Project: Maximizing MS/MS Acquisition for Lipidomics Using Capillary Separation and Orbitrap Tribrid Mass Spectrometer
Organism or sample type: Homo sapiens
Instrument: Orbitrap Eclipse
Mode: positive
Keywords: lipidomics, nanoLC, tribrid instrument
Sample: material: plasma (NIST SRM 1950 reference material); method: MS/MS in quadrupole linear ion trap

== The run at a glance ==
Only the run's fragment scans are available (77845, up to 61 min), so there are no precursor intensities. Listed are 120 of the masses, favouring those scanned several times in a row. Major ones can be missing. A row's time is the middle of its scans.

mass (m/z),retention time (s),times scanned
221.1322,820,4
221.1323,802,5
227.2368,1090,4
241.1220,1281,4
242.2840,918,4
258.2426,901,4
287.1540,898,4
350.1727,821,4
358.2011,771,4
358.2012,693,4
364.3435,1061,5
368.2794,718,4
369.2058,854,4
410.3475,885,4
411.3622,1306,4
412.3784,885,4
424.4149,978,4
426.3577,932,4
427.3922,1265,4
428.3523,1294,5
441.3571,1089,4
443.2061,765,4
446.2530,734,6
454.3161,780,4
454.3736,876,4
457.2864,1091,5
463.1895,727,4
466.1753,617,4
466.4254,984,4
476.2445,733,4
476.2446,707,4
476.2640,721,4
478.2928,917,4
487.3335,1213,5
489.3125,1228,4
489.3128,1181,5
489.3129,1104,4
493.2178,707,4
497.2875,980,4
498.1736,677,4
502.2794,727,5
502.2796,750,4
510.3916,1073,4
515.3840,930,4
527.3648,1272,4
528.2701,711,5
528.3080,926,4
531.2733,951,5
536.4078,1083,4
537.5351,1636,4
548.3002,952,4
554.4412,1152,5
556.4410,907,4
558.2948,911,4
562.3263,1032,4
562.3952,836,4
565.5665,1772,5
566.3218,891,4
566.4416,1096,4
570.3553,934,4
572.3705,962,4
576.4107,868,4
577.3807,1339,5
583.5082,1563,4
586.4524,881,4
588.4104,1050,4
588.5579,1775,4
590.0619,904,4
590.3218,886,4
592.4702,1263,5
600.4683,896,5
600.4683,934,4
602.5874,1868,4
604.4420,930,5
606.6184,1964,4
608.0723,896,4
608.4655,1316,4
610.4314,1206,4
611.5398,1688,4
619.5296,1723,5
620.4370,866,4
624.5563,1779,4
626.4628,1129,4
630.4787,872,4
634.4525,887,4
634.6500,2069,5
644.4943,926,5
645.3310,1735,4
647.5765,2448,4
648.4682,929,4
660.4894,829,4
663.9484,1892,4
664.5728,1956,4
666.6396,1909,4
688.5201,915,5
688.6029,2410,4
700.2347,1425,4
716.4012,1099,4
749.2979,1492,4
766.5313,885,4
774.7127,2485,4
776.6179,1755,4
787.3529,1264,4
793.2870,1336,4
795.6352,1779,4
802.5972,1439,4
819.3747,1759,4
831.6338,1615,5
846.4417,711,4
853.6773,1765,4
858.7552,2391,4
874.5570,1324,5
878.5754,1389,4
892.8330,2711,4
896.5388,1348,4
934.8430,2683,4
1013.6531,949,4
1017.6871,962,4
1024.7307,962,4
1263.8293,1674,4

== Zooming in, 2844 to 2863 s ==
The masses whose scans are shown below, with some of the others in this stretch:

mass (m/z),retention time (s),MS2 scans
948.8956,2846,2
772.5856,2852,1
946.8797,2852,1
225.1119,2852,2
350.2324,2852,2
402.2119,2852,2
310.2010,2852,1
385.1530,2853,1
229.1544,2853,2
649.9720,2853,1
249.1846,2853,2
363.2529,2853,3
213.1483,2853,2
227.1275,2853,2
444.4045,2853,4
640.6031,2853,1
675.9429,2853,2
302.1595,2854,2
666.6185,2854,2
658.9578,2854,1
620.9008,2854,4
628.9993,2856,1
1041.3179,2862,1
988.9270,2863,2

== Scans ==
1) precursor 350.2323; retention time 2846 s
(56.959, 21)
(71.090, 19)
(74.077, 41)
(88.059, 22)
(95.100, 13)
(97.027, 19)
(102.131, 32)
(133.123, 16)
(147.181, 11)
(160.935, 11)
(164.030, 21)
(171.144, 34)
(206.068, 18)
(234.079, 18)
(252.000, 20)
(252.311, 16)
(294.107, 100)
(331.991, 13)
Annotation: Ion formula probably C20H32NO4+. Much of the strong signal is not assigned to this ion.

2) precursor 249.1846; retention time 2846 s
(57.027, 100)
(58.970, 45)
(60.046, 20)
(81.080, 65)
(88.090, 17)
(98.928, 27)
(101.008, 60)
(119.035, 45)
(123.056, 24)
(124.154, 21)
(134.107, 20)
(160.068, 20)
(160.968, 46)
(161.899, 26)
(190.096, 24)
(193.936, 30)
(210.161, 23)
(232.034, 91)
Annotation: No annotation.

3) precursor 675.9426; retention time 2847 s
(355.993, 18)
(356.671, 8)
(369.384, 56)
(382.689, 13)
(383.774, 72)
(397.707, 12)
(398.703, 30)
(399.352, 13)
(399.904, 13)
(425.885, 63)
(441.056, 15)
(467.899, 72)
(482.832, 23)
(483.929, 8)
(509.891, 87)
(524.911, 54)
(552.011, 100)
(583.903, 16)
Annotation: Likely inorganic or metal-containing ion.

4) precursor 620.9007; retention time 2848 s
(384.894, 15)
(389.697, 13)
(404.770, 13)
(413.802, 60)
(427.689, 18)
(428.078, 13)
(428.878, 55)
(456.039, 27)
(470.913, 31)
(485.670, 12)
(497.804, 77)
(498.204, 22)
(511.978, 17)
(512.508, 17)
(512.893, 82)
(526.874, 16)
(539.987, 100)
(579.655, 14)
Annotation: Likely inorganic or metal-containing ion.

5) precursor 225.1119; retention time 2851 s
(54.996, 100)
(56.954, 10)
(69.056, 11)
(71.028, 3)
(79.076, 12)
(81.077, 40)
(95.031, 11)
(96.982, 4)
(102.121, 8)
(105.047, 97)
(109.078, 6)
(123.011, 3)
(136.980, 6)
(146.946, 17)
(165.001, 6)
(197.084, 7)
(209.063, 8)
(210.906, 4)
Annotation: Composition C12H17O4+; not identified further. A better scan would help confirm this.

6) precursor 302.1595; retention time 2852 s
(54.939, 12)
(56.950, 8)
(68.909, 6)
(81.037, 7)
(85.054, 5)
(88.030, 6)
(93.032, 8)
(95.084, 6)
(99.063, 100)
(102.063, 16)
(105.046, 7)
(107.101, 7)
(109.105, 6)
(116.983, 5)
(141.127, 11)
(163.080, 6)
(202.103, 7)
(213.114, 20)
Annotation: Composition C14H24NO6+; not identified further. A better scan would help confirm this. Much of the strong signal is not assigned to this ion.

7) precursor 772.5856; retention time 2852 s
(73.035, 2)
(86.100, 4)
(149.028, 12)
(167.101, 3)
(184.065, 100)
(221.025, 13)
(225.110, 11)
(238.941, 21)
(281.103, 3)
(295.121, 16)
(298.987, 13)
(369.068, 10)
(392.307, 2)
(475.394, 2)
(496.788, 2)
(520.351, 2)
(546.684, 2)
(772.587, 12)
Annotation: Ion formula probably C43H83NO8P+. A better scan would help confirm this.

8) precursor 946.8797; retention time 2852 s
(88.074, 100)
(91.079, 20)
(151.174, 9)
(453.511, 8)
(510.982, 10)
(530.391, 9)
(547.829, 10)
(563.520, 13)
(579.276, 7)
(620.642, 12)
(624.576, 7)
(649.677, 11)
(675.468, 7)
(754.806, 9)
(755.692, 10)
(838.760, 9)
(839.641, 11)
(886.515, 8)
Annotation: Ion formula probably C60H116NO6+.

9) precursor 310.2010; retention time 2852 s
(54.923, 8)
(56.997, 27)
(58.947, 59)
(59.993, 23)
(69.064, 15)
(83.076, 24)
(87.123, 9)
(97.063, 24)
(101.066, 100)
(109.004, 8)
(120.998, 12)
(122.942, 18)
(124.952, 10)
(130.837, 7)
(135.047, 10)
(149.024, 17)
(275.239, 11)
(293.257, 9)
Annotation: Ion formula probably C17H28NO4+. Much of the strong signal is not assigned to this ion.

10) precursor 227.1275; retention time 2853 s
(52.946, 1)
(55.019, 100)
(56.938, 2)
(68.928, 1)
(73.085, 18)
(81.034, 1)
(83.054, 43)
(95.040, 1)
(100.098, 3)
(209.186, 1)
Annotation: Composition C12H19O4+; not identified further. A better scan would help confirm this.

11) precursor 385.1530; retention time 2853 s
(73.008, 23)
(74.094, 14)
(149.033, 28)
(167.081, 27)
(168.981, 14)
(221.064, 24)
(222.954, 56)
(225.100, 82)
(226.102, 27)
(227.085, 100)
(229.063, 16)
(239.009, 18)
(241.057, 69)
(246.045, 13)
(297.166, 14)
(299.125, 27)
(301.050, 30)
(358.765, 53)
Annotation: No annotation.

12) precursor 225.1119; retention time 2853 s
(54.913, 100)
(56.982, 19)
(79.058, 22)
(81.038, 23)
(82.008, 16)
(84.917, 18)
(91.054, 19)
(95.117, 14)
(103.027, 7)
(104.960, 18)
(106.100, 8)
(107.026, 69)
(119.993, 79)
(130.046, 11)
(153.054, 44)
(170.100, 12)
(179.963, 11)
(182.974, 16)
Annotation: Composition C12H17O4+; not identified further. A better scan would help confirm this. Much of the strong signal is not assigned to this ion.

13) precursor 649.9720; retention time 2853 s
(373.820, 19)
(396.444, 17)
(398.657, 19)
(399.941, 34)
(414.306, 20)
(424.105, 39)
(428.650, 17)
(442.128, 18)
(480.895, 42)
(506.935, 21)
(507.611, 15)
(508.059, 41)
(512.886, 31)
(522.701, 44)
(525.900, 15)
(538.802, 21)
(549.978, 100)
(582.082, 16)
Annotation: Likely inorganic or metal-containing ion.

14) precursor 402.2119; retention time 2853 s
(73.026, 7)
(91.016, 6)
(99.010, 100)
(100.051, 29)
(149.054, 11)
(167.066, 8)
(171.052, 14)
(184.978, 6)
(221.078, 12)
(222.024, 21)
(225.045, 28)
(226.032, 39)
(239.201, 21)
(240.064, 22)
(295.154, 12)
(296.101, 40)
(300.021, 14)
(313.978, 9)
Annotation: Likely siloxane background ion. A better scan would help confirm this.

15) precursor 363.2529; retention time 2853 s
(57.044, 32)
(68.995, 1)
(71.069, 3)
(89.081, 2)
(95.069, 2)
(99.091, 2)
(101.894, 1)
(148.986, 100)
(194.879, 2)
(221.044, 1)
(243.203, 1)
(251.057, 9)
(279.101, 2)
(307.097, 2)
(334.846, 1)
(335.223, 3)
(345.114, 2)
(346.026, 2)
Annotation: Composition C22H35O4+; not identified further. A better scan would help confirm this. Much of the strong signal is not assigned to this ion.

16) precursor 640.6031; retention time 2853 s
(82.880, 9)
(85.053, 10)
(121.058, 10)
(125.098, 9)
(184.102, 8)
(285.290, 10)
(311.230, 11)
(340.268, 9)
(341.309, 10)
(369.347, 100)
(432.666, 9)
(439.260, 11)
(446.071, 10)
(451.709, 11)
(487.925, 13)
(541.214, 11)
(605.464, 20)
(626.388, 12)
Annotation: Ion formula probably C43H78NO2+. Much of the strong signal is not assigned to this ion.

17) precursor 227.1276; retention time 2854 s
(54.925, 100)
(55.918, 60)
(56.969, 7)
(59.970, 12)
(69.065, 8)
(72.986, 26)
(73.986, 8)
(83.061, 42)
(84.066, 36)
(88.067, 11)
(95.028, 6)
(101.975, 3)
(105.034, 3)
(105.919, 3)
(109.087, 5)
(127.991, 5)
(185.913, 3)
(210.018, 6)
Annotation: Composition C12H19O4+; not identified further. A better scan would help confirm this. Much of the strong signal is not assigned to this ion.

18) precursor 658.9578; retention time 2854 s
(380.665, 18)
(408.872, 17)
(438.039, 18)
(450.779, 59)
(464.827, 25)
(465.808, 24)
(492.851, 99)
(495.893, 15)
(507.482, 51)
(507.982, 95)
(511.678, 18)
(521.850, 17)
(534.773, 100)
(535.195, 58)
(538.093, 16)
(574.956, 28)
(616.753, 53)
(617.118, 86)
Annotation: Likely inorganic or metal-containing ion.

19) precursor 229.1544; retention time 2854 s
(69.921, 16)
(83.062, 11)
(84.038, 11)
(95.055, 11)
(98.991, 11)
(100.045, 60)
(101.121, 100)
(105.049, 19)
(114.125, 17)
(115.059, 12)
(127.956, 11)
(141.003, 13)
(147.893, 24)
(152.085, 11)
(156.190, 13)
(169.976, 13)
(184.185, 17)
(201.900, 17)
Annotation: Ion formula probably C11H21N2O3+. A better scan would help confirm this. Much of the strong signal is not assigned to this ion.

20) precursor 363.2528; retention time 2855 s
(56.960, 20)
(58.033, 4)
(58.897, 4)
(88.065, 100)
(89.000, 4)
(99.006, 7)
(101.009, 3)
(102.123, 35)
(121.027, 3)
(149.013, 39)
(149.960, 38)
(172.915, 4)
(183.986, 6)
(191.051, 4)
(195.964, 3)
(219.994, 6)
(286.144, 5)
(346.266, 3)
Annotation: Ion formula probably C22H35O4+. Much of the strong signal is not assigned to this ion.

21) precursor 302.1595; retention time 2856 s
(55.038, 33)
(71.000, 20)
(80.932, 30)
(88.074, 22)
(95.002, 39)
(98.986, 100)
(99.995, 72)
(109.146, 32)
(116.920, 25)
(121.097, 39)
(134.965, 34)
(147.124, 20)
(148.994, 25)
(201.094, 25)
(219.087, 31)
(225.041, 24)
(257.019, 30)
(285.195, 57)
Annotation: Composition C14H24NO6+; not identified further. A better scan would help confirm this. Much of the strong signal is not assigned to this ion.

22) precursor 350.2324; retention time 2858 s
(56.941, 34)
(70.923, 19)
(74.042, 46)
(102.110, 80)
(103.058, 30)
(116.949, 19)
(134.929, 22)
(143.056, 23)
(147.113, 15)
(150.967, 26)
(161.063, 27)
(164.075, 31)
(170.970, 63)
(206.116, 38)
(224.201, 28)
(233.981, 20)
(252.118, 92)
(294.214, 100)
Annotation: Ion formula probably C20H32NO4+. Much of the strong signal is not assigned to this ion.

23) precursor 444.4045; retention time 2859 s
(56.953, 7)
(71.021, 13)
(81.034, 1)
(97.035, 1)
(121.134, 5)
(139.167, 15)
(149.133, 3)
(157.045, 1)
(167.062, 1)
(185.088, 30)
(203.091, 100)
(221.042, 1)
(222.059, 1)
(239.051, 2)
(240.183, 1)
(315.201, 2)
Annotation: Composition C26H54NO4+; not identified further. A better scan would help confirm this. Much of the strong signal is not assigned to this ion.

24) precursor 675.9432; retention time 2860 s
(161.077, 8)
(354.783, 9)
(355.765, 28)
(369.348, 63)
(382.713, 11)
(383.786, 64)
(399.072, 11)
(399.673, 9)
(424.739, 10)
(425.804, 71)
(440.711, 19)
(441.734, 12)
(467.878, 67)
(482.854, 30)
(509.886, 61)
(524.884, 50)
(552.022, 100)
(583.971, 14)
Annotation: Likely inorganic or metal-containing ion.

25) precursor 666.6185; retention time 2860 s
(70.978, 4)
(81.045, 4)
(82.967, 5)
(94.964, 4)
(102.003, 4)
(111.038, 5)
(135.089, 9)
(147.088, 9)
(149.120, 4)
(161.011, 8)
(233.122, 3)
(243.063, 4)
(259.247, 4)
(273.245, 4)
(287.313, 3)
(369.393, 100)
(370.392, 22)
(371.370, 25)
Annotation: Composition C45H80NO2+; not identified further. A better scan would help confirm this.

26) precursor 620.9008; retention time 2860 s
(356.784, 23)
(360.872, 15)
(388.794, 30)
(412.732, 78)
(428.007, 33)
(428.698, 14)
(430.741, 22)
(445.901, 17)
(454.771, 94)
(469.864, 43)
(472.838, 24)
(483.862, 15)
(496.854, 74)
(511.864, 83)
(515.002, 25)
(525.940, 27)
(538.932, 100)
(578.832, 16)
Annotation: Likely inorganic or metal-containing ion.

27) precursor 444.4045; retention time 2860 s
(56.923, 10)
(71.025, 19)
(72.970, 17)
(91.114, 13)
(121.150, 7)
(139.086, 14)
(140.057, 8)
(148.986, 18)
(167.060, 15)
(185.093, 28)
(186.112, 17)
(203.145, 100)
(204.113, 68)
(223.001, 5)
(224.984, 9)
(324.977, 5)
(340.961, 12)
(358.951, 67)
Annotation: Ion formula probably C26H54NO4+. Much of the strong signal is not assigned to this ion.

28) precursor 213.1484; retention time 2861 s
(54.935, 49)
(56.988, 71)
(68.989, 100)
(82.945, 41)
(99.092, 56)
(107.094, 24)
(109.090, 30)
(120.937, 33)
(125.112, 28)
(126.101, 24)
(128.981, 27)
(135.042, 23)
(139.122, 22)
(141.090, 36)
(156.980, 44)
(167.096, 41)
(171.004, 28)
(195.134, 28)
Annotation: Ion formula probably C12H21O3+. Much of the strong signal is not assigned to this ion.

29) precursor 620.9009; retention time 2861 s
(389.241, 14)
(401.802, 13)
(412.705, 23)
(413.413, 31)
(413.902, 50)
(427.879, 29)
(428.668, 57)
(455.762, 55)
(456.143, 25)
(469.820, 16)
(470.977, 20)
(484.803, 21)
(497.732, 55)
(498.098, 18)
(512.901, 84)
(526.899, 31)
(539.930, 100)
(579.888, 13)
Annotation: Likely inorganic or metal-containing ion.

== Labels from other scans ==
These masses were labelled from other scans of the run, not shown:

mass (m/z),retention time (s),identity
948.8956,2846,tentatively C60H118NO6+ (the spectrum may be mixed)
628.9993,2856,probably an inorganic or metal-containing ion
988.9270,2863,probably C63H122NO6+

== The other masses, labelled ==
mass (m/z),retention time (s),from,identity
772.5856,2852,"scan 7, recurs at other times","tentatively C43H83NO8P+ (perhaps background, or a peak's tail)"
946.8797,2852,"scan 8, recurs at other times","tentatively C60H116NO6+ (perhaps background, or a peak's tail)"
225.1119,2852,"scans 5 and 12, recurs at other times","probably C12H17O4+ (perhaps background, or a peak's tail)"
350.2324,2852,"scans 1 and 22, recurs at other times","tentatively C20H32NO4+ (the spectrum may be mixed) (perhaps background, or a peak's tail)"
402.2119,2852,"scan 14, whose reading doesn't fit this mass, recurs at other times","unlabelled (perhaps background, or a peak's tail)"
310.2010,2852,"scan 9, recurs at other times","tentatively C17H28NO4+ (the spectrum may be mixed) (perhaps background, or a peak's tail)"
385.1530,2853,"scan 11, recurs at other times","unlabelled (perhaps background, or a peak's tail)"
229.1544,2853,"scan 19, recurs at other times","tentatively C11H21N2O3+ (the spectrum may be mixed) (perhaps background, or a peak's tail)"
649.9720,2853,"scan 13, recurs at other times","probably an inorganic or metal-containing ion (perhaps background, or a peak's tail)"
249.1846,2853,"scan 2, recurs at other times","unlabelled (perhaps background, or a peak's tail)"
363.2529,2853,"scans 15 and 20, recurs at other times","probably C22H35O4+ (the spectrum may be mixed) (perhaps background, or a peak's tail)"
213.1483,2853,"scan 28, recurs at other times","tentatively C12H21O3+ (the spectrum may be mixed) (perhaps background, or a peak's tail)"
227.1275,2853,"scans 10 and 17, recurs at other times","probably C12H19O4+ (perhaps background, or a peak's tail)"
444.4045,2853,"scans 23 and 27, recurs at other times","probably C26H54NO4+ (the spectrum may be mixed) (perhaps background, or a peak's tail)"
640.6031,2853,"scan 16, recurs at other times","tentatively C43H78NO2+ (the spectrum may be mixed) (perhaps background, or a peak's tail)"
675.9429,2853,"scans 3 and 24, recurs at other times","probably an inorganic or metal-containing ion (perhaps background, or a peak's tail)"
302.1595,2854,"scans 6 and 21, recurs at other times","probably C14H24NO6+ (the spectrum may be mixed) (perhaps background, or a peak's tail)"
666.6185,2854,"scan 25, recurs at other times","probably C45H80NO2+ (perhaps background, or a peak's tail)"
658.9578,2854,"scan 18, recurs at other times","probably an inorganic or metal-containing ion (perhaps background, or a peak's tail)"
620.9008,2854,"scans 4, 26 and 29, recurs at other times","probably an inorganic or metal-containing ion (perhaps background, or a peak's tail)"
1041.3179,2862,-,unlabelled